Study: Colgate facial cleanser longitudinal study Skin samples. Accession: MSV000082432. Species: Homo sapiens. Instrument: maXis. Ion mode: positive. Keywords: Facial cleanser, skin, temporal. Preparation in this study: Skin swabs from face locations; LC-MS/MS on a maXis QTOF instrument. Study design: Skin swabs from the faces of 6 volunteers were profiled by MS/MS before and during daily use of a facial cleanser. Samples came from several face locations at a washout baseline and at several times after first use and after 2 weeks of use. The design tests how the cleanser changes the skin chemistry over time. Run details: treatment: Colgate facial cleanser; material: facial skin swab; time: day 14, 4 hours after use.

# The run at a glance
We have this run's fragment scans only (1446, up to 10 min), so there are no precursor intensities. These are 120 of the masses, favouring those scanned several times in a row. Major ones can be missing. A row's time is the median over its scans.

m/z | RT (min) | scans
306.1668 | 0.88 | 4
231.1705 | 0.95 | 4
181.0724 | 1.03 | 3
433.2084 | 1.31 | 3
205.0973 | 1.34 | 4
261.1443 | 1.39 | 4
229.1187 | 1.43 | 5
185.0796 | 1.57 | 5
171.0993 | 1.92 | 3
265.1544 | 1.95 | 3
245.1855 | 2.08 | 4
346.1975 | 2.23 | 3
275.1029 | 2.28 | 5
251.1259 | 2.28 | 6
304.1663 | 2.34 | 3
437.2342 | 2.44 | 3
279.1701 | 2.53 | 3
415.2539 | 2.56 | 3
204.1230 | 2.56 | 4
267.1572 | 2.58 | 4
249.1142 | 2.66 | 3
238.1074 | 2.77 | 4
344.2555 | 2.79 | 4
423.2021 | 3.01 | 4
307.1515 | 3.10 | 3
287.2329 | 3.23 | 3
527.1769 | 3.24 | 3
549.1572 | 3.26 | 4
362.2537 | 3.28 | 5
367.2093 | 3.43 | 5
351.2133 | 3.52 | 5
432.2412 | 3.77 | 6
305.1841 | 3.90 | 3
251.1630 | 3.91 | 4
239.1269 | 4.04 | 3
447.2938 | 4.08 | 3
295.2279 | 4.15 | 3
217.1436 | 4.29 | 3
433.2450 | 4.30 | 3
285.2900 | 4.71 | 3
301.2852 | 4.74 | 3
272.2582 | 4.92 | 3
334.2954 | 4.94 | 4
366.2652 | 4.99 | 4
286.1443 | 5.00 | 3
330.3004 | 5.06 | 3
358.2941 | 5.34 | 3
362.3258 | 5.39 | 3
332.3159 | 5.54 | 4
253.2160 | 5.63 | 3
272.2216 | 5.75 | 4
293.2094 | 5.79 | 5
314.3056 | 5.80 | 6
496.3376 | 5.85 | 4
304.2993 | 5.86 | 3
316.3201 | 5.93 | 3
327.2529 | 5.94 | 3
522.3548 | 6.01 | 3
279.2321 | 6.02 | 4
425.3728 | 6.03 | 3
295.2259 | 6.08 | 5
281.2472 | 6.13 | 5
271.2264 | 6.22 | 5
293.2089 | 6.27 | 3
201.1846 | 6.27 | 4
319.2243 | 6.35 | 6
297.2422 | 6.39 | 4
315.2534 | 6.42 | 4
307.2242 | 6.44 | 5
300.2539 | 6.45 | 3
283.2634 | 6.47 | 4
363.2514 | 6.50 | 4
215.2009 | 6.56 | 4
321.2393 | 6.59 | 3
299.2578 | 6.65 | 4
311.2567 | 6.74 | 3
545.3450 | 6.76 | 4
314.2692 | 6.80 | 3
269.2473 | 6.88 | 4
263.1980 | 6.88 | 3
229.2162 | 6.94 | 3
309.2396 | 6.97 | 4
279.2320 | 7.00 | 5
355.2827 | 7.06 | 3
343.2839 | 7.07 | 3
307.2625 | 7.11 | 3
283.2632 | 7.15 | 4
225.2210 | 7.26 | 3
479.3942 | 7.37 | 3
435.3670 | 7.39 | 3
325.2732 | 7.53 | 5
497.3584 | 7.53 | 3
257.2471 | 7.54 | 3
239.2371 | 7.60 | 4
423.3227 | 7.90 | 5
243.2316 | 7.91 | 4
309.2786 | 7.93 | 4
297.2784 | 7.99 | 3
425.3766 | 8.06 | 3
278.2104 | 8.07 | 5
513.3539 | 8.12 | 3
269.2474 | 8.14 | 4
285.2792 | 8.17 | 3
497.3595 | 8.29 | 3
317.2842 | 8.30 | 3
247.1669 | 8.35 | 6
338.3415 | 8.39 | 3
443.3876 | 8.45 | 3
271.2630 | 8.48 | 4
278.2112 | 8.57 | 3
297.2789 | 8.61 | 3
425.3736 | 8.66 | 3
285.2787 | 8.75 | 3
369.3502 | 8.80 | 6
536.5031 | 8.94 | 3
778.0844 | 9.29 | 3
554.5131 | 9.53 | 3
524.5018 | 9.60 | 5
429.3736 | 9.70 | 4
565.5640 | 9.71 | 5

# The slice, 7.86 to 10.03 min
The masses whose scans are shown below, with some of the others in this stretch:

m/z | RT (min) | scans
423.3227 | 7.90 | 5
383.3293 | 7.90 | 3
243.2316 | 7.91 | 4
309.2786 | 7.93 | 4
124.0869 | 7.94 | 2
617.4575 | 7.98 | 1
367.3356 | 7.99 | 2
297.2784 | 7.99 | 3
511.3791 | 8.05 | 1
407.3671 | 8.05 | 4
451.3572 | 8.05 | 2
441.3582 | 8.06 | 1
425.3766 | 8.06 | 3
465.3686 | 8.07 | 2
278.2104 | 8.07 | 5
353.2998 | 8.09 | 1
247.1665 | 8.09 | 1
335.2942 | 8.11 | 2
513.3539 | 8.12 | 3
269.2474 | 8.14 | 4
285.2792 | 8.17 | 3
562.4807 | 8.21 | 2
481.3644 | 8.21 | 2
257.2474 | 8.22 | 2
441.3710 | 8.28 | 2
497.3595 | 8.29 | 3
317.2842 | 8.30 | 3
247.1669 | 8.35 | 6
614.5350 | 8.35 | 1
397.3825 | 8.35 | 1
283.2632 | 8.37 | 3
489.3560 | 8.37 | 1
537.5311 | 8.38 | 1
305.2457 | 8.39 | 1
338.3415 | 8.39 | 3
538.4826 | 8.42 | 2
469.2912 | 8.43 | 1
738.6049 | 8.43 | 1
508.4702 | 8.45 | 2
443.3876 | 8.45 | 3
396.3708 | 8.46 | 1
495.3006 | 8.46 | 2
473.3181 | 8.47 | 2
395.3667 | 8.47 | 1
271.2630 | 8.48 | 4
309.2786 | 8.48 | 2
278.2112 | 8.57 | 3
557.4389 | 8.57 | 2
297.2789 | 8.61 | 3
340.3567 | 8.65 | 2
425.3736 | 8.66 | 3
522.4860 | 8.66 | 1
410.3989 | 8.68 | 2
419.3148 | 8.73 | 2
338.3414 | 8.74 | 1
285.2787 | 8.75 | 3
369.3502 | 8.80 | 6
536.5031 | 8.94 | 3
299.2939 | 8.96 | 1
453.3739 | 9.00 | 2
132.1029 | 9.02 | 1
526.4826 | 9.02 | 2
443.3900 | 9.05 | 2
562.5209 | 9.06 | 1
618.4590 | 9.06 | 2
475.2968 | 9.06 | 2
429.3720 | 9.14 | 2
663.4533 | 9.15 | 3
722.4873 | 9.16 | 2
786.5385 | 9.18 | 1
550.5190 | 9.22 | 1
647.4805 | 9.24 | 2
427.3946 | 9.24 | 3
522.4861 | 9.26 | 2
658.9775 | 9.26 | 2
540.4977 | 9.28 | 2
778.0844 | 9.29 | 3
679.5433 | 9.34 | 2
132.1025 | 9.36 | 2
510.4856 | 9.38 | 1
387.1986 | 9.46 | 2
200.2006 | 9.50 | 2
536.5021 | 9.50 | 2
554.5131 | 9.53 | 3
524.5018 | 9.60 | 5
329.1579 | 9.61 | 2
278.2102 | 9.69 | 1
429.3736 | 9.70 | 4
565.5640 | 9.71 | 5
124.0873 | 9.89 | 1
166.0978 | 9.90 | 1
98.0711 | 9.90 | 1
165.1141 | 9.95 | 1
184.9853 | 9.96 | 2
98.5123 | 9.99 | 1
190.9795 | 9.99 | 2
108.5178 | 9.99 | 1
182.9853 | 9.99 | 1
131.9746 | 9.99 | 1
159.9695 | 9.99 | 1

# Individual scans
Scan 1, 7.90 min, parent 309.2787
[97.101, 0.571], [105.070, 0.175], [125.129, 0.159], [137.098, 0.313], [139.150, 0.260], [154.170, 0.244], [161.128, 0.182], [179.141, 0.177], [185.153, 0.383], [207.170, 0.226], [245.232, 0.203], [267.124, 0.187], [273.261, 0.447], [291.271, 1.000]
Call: Ion formula C20H37O2+; adduct and structure open.

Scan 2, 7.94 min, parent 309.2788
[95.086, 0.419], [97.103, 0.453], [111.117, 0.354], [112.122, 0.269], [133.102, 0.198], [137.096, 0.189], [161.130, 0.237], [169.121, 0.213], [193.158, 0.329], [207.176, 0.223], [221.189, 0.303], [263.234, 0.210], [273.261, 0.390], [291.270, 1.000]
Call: Ion formula C20H37O2+; adduct and structure open.

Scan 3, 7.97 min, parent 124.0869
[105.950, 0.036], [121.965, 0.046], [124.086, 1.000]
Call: Tentative composition C6H10N3+. This scan alone may not settle the call.

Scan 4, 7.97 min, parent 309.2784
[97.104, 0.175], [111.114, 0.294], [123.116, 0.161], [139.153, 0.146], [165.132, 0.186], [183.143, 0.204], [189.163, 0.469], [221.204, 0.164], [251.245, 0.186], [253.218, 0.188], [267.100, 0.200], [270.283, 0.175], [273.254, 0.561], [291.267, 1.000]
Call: Ion formula C20H37O2+; adduct and structure open.

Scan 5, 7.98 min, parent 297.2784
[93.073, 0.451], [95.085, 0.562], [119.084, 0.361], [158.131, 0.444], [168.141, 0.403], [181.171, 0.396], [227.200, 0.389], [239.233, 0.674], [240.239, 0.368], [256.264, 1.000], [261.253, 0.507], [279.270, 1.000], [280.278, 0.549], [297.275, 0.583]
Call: Precursor loses H2O to 279.270. Fragments with one fitting formula: 95.085 C7H11+.

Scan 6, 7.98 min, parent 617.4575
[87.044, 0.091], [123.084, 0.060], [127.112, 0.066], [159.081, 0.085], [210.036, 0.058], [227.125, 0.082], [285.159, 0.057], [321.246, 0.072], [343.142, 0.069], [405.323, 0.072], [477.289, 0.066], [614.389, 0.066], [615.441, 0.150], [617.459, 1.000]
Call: Fragments with one fitting formula: 127.112 C8H15O+, 87.044 C4H7O2+.

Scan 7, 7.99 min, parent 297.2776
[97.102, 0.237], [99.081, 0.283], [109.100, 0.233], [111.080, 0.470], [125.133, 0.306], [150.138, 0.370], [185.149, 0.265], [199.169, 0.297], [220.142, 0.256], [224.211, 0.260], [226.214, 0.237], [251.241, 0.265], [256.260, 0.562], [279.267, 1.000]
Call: Tentatively the lipid FA 19:1 (C19H36O2, [M+H]+). Confidence 0.61.
Assigned peaks: 97.102 = C7H13+; 99.081 = C6H11O+; 109.100 = C8H13+; 111.080 = C7H11O+; 125.133 = C9H17+; 199.169 = C12H23O2+ (loss of C7H14); 279.267 = C19H35O+ (loss of H2O)

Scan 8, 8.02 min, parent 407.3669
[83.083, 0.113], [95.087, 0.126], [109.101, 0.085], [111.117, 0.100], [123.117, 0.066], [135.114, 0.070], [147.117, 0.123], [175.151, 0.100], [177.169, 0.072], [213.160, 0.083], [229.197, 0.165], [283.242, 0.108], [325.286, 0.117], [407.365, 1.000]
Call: Tentative composition C30H47+.

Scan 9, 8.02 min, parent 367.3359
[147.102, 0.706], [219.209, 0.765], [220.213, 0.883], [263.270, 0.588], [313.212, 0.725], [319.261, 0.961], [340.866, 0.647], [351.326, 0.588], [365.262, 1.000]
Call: Tentative composition C27H43+. This scan alone may not settle the call.

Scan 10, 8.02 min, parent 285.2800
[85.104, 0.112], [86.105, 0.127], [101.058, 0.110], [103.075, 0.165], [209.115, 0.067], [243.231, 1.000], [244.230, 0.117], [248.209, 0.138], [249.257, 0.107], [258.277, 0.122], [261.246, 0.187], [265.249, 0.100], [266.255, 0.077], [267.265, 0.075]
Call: Candidate ion formulas, none certain: C18H37O2+ 0.28.

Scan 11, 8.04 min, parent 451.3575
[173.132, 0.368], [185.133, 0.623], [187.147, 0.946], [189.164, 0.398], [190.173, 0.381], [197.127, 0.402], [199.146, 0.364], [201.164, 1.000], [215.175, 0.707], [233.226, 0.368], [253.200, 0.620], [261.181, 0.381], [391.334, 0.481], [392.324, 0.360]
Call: Fragments with one fitting formula: 173.132 C13H17+.

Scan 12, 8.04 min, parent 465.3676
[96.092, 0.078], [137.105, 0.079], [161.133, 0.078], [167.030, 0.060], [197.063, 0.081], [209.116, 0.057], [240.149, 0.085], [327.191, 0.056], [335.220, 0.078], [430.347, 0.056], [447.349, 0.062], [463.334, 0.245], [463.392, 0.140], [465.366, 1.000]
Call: Tentative composition C30H50NaO2+. This ion alone may not settle the call.

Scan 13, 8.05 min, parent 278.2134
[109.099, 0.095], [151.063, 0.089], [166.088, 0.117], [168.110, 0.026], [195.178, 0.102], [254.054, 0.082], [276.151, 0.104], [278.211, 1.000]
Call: Tentative composition C17H28NO2+. This scan alone may not settle the call.

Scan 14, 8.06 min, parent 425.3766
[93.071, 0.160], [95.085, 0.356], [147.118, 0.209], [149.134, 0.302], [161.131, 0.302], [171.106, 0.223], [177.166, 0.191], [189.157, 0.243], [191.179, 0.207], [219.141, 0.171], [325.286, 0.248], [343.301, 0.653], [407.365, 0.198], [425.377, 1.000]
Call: Ion formula C30H49O+; adduct and structure open. Some main peaks are unassigned, so the spectrum may be mixed.

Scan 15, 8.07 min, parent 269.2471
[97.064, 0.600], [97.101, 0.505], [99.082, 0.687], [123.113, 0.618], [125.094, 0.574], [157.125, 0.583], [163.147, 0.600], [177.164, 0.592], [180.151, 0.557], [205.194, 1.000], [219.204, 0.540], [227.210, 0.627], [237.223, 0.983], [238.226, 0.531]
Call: Fragments with one fitting formula: 97.101 C7H13+.

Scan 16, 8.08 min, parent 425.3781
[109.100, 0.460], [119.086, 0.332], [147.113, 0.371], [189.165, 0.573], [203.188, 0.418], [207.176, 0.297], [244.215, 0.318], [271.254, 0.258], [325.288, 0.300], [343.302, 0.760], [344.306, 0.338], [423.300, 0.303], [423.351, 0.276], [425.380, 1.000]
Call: Ion formula C30H49O+; adduct and structure open.

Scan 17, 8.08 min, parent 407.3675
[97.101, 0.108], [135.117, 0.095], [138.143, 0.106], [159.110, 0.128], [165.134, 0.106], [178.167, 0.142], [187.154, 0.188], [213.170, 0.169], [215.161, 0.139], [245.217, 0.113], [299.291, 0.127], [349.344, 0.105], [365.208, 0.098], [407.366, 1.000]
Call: Tentative composition C30H47+. This scan alone may not settle the call. Some main peaks are unassigned, so the spectrum may be mixed.

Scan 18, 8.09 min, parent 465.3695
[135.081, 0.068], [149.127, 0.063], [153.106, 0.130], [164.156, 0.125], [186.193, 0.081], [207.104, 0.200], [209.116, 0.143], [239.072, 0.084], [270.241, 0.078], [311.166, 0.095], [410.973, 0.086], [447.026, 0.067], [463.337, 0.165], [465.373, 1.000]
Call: Ion formula C30H50NaO2+; adduct and structure open. This ion alone may not settle the call.

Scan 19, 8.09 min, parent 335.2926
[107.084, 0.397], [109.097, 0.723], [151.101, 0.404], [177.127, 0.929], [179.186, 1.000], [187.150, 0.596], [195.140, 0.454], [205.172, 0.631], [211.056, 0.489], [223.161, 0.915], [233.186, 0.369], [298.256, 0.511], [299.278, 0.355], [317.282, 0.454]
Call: Precursor loses H2O to 317.282.

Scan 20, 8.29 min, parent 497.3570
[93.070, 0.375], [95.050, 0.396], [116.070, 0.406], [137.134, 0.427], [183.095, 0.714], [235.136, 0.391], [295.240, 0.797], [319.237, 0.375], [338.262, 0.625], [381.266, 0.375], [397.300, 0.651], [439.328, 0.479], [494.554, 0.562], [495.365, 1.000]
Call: Fragments with one fitting formula: 116.070 C5H10NO2+, 95.050 C6H7O+, 93.070 C7H9+.

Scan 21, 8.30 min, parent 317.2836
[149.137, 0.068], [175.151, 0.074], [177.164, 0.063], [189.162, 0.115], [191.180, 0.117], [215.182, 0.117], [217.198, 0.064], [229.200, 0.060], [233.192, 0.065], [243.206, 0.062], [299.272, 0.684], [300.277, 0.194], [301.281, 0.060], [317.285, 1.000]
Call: Tentative composition C22H37O+. Confidence 0.79.
Assigned peaks: 177.164 = C13H21+; 189.162 = C14H21+; 191.180 = C14H23+; 299.272 = C22H35+ (loss of H2O); 317.285 = C22H37O+ (precursor)
Ranked candidates for C22H36O [M+H]+: 0.13 20-Methylpregn-5-en-3beta-ol, CC(C)C1CCC2C3CC=C4CC(O)CCC4(C)C3CCC12C; 0.12 CCC1C(C)CC2C3CC=C4CC(O)CCC4(C)C3CCC12C; 0.11 C=C(C)C1CCC2C3CCC4CC(C)(O)CCC4C3CCC12C; 0.04 C=C(C)C1CCC2C3CCC4CC(O)CCC4(C)C3CCC12C; 0.60 none of these

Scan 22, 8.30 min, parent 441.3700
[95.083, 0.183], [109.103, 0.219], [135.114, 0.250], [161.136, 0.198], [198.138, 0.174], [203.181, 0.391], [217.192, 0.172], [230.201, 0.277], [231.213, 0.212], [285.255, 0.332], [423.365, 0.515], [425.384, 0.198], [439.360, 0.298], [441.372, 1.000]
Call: Tentative composition C30H49O2+. Some main peaks are unassigned, so the spectrum may be mixed.

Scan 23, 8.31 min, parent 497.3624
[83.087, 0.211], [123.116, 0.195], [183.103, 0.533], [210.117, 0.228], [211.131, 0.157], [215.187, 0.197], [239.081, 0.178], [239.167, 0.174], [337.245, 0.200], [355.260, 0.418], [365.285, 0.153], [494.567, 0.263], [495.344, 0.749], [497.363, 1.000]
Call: Tentative composition C30H50NaO4+. This ion alone may not settle the call.

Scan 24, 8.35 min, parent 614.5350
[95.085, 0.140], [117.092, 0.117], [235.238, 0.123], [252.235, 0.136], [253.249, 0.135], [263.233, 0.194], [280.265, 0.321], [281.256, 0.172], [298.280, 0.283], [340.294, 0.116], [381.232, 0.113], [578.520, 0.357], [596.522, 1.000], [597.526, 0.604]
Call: Tentative composition C36H72NO6+.

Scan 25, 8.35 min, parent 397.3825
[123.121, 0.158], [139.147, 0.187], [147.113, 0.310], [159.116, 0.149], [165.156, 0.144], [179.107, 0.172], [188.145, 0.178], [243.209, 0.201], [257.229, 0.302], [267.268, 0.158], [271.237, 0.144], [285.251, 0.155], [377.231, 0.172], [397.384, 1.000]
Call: Tentative composition C29H49+. This scan alone may not settle the call. Some main peaks are unassigned, so the spectrum may be mixed.

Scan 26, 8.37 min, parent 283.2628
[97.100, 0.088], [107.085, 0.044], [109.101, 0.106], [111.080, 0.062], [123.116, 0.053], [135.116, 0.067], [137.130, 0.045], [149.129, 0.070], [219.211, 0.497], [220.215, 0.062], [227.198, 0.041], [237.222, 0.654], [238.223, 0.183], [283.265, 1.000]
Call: Likely formula C18H34O2 ([M+H]+, ion C18H35O2+). Confidence 0.85. Class: Fatty Acyls.
Assigned peaks: 97.100 = C7H13+; 107.085 = C8H11+; 109.101 = C8H13+; 111.080 = C7H11O+; 123.116 = C9H15+; 135.116 = C10H15+; 219.211 = C16H27+; 237.222 = C16H29O+ (loss of C2H6O); 283.265 = C18H35O2+ (precursor)

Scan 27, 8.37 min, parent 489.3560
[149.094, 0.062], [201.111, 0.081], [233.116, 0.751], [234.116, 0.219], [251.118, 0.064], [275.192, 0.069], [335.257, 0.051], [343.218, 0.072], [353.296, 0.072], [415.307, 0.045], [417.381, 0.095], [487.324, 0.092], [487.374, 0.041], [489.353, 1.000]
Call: Tentative composition C30H49O5+. This scan alone may not settle the call. Confidence 0.80.
Assigned peaks: 201.111 = C10H17O4+; 233.116 = C14H17O3+; 335.257 = C21H35O3+; 489.353 = C30H49O5+ (precursor)

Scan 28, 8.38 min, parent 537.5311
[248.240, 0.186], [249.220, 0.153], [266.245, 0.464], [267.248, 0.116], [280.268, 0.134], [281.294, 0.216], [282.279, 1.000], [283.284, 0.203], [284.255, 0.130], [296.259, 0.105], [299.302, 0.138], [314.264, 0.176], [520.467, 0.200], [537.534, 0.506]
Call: Likely formula C34H68N2O2 ([M+H]+, ion C34H69N2O2+). This scan alone may not settle the call. Confidence 0.70.
Assigned peaks: 249.220 = C17H29O+; 266.245 = C17H32NO+; 281.294 = C18H37N2+; 282.279 = C18H36NO+; 296.259 = C18H34NO2+; 537.534 = C34H69N2O2+ (precursor)
Ranked candidates for C34H68N2O2 [M+H]+: 0.24 N-[2-(hexadecanoylamino)ethyl]hexadecanamide, CCCCCCCCCCCCCCCC(=O)NCCNC(=O)CCCCCCCCCCCCCCC; 0.76 none of these

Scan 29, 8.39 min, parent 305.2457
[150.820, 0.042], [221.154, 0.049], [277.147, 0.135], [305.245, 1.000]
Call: Appears at about the same time as scan 26, and the two masses fit one molecule, C18H34O2, as [M+H]+ there and [M+Na]+ here. From this scan alone: Tentative composition C20H33O2+. This scan alone may not settle the call.

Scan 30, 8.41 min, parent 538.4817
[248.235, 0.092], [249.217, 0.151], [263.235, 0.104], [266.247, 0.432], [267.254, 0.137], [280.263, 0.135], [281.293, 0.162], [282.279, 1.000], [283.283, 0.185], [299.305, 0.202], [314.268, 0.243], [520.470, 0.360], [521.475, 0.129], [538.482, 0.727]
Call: Ion formula C33H64NO4+; adduct and structure open. Confidence 0.99.
Assigned peaks: 248.235 = C17H30N+; 263.235 = C18H31O+; 266.247 = C17H32NO+; 280.263 = C18H34NO+; 282.279 = C18H36NO+; 314.268 = C18H36NO3+; 520.470 = C33H62NO3+ (loss of H2O); 538.482 = C33H64NO4+ (precursor)

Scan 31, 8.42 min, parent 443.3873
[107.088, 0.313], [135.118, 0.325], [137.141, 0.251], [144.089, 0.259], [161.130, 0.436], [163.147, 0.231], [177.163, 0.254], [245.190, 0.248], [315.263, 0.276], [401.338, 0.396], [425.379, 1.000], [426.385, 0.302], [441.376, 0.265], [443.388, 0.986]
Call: Ion formula C30H51O2+; adduct and structure open. Some main peaks are unassigned, so the spectrum may be mixed.

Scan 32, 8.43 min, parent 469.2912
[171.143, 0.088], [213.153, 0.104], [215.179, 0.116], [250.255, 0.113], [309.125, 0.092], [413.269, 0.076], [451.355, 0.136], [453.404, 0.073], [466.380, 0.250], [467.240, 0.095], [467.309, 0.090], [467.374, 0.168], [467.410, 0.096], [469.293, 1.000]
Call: Tentative composition C27H42NaO5+. This ion alone may not settle the call.

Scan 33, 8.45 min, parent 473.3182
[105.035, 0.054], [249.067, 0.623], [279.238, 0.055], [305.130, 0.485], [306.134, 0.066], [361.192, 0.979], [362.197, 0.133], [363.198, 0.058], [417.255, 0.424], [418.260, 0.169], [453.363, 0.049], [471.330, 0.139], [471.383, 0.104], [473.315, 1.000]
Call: Likely formula C29H45O3P ([M+H]+, ion C29H46O3P+). Confidence 0.90. Class: Benzene and substituted derivatives.
Assigned peaks: 305.130 = C17H22O3P+; 361.192 = C21H30O3P+; 417.255 = C25H38O3P+ (loss of C4H8); 473.315 = C29H46O3P+ (precursor)
Ranked candidates for C29H45O3P [M+H]+: 0.25 CC(C)(C)c1ccc(OP(C)(=O)Oc2ccc(C(C)(C)C)cc2C(C)(C)C)c(C(C)(C)C)c1; 0.14 bis(2,4-ditert-butylphenyl) methyl phosphite, COP(Oc1ccc(C(C)(C)C)cc1C(C)(C)C)Oc1ccc(C(C)(C)C)cc1C(C)(C)C; 0.11 Cc1cc(C(C)(C)C)c(OP(O)Oc2ccc(C(C)(C)C)cc2C(C)(C)C)c(C(C)(C)C)c1; 0.50 none of these

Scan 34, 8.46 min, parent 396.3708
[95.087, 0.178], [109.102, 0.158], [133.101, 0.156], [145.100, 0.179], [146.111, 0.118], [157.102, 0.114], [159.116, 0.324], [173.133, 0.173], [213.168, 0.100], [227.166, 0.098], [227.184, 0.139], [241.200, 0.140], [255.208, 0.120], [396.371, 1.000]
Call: Tentative composition C29H47+. The selected precursor is its M+1 isotope peak.

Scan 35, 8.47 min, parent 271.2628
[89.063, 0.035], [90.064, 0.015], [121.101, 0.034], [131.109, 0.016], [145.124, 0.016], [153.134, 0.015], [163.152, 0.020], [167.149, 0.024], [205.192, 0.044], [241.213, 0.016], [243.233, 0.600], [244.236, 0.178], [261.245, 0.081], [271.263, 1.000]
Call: Tentatively the lipid FA 15:0 ethyl ester (C17H34O2, [M+H]+). This scan alone may not settle the call. Confidence 0.60.
Assigned peaks: 121.101 = C9H13+; 243.233 = C15H31O2+ (loss of C2H4); 271.263 = C17H35O2+ (precursor)

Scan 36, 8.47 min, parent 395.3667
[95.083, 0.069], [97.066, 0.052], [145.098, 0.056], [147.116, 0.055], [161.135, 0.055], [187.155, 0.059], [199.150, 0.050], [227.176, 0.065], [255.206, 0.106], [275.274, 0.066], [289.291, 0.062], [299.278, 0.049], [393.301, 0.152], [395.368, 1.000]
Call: Ion formula C29H47+; adduct and structure open. This scan alone may not settle the call.

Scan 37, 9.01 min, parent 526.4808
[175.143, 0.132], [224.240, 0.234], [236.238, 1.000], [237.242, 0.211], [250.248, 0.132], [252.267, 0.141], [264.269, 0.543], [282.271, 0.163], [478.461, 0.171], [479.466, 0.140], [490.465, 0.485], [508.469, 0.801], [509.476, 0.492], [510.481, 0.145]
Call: Ion formula C32H64NO4+; adduct and structure open. Confidence 1.00.
Assigned peaks: 236.238 = C16H30N+; 252.267 = C17H34N+; 264.269 = C18H34N+; 478.461 = C31H60NO2+ (loss of CH4O2); 490.465 = C32H60NO2+ (loss of 2 H2O); 508.469 = C32H62NO3+ (loss of H2O)

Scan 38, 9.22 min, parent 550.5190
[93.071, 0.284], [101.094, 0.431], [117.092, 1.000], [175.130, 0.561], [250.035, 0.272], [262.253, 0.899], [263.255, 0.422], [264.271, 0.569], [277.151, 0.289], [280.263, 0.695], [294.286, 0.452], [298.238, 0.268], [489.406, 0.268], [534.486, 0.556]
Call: [M+H]+ of Cer 35:2;O2, C35H67NO3 (rule-based lipid annotation).
Assigned peaks: 117.092 = C6H13O2+; 262.253 = C18H32N+; 280.263 = C18H34NO+; 298.238 = C17H32NO3+; 534.486 = C34H64NO3+ (loss of CH4)

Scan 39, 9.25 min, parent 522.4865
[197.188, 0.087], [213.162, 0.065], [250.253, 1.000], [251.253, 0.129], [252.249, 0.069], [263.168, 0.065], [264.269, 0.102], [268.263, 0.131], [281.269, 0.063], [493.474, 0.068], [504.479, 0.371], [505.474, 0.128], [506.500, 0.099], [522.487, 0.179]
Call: Ion formula C33H64NO3+; adduct and structure open. Confidence 0.94. Class: Sphingolipids.
Assigned peaks: 197.188 = C13H25O+; 213.162 = C16H21+; 250.253 = C17H32N+; 264.269 = C18H34N+; 268.263 = C17H34NO+; 504.479 = C33H62NO2+ (loss of H2O); 522.487 = C33H64NO3+ (precursor)

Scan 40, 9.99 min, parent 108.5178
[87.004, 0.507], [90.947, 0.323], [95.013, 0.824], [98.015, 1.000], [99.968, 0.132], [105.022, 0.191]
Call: Reads as inorganic or metal-containing ion. This scan alone may not settle the call. Confidence 0.75.

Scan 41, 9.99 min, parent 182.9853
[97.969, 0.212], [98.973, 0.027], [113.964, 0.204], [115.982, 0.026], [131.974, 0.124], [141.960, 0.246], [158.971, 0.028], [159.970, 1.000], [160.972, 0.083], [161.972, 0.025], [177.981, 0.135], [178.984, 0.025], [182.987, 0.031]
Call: Reads as inorganic or metal-containing ion. Confidence 0.80.

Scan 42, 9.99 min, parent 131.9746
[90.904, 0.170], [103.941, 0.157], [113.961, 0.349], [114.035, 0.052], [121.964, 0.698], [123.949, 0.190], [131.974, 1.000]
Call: Reads as inorganic or metal-containing ion. Confidence 0.80.

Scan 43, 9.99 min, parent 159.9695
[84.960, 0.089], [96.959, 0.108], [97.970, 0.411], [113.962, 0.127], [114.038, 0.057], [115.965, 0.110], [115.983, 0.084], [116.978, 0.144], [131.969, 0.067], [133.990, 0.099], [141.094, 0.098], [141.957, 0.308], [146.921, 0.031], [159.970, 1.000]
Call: Tentative composition C4H2NO4S+. This scan alone may not settle the call.

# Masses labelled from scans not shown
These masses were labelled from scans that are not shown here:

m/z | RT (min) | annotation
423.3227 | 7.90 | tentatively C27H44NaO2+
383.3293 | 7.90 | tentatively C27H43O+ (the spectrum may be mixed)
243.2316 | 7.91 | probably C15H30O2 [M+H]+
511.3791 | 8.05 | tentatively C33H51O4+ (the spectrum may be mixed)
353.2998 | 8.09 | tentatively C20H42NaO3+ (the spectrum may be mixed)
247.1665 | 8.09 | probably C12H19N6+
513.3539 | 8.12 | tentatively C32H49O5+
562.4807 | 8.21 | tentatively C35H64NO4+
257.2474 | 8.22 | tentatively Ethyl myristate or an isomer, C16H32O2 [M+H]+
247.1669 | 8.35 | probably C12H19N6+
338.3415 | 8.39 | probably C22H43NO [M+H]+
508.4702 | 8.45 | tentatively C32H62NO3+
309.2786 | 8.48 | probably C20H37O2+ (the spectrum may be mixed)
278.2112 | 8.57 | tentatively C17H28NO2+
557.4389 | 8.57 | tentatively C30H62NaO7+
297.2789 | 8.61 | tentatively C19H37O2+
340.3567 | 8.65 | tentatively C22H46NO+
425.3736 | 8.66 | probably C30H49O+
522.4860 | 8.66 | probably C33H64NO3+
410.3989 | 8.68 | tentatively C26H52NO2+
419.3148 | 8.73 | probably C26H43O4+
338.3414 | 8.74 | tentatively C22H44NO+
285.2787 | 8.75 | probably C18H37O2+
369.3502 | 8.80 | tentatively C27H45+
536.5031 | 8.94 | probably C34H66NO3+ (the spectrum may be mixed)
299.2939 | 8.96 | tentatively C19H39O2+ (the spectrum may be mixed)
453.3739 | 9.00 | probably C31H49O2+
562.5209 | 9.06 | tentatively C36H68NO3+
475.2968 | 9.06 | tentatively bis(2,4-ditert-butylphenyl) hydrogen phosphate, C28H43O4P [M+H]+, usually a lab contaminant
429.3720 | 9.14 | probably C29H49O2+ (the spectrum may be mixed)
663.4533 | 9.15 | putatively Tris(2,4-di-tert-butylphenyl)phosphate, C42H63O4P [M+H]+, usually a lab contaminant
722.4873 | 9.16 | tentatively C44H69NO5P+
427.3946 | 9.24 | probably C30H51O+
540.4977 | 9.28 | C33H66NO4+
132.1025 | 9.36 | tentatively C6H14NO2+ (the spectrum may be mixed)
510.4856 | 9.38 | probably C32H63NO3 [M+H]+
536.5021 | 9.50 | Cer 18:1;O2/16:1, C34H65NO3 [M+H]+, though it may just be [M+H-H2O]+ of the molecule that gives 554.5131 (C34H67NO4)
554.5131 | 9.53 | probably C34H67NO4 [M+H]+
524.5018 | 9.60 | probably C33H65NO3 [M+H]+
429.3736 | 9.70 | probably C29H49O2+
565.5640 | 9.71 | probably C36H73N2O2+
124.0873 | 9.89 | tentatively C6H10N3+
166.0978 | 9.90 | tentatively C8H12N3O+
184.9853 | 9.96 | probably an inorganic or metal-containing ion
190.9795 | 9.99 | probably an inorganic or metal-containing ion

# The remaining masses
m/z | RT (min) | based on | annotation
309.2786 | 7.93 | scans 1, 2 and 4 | probably C20H37O2+
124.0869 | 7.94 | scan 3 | tentatively C6H10N3+
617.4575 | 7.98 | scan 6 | unassigned
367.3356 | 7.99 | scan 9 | tentatively C27H43+
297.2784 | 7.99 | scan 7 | tentatively FA 19:1, C19H36O2 [M+H]+
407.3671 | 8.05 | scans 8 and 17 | tentatively C30H47+
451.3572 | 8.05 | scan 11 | unassigned
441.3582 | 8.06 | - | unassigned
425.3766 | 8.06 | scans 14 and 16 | probably C30H49O+ (the spectrum may be mixed)
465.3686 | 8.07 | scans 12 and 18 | tentatively C30H50NaO2+
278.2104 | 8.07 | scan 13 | tentatively C17H28NO2+
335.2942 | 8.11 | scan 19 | unassigned
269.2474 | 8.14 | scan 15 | unassigned
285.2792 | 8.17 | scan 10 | unassigned
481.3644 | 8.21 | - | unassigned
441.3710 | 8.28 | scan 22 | tentatively C30H49O2+ (the spectrum may be mixed)
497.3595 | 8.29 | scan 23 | tentatively C30H50NaO4+
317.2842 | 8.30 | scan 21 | tentatively C22H37O+
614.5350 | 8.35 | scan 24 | tentatively C36H72NO6+
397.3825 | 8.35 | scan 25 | tentatively C29H49+ (the spectrum may be mixed)
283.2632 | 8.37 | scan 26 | probably C18H34O2 [M+H]+
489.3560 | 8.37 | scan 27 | tentatively C30H49O5+
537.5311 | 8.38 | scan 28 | probably C34H68N2O2 [M+H]+
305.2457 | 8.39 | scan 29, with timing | tentatively C20H33O2+, though it may just be [M+Na]+ of the molecule that gives 283.2632 (C18H34O2)
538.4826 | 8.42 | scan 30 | C33H64NO4+
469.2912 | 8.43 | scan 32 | tentatively C27H42NaO5+
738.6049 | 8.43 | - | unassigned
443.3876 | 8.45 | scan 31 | probably C30H51O2+ (the spectrum may be mixed)
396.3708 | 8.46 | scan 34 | perhaps an isotope peak of C29H47+
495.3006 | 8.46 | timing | probably [M+Na]+ of the molecule that gives 473.3181 (C29H45O3P)
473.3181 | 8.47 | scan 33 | probably C29H45O3P [M+H]+
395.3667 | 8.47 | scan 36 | probably C29H47+
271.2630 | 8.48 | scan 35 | tentatively FA 15:0 ethyl ester, C17H34O2 [M+H]+
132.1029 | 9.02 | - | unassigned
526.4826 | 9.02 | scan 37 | C32H64NO4+
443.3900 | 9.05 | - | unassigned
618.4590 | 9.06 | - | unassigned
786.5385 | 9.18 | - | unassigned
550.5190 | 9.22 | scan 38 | Cer 35:2;O2, C35H67NO3 [M+H]+
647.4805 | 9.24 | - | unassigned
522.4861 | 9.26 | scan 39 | C33H64NO3+
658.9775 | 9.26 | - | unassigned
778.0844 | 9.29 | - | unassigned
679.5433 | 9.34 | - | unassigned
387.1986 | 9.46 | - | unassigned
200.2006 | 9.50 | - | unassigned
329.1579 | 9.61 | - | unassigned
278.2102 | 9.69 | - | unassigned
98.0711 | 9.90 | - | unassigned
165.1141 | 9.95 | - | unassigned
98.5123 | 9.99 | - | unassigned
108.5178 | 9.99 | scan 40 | probably an inorganic or metal-containing ion
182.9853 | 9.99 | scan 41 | probably an inorganic or metal-containing ion
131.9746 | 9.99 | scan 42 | probably an inorganic or metal-containing ion
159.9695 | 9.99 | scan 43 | tentatively C4H2NO4S+

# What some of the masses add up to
- At 8.47 min, 2 masses probably come from one molecule, C29H45O3P: 473.3181 [M+H]+ and 495.3006 [M+Na]+.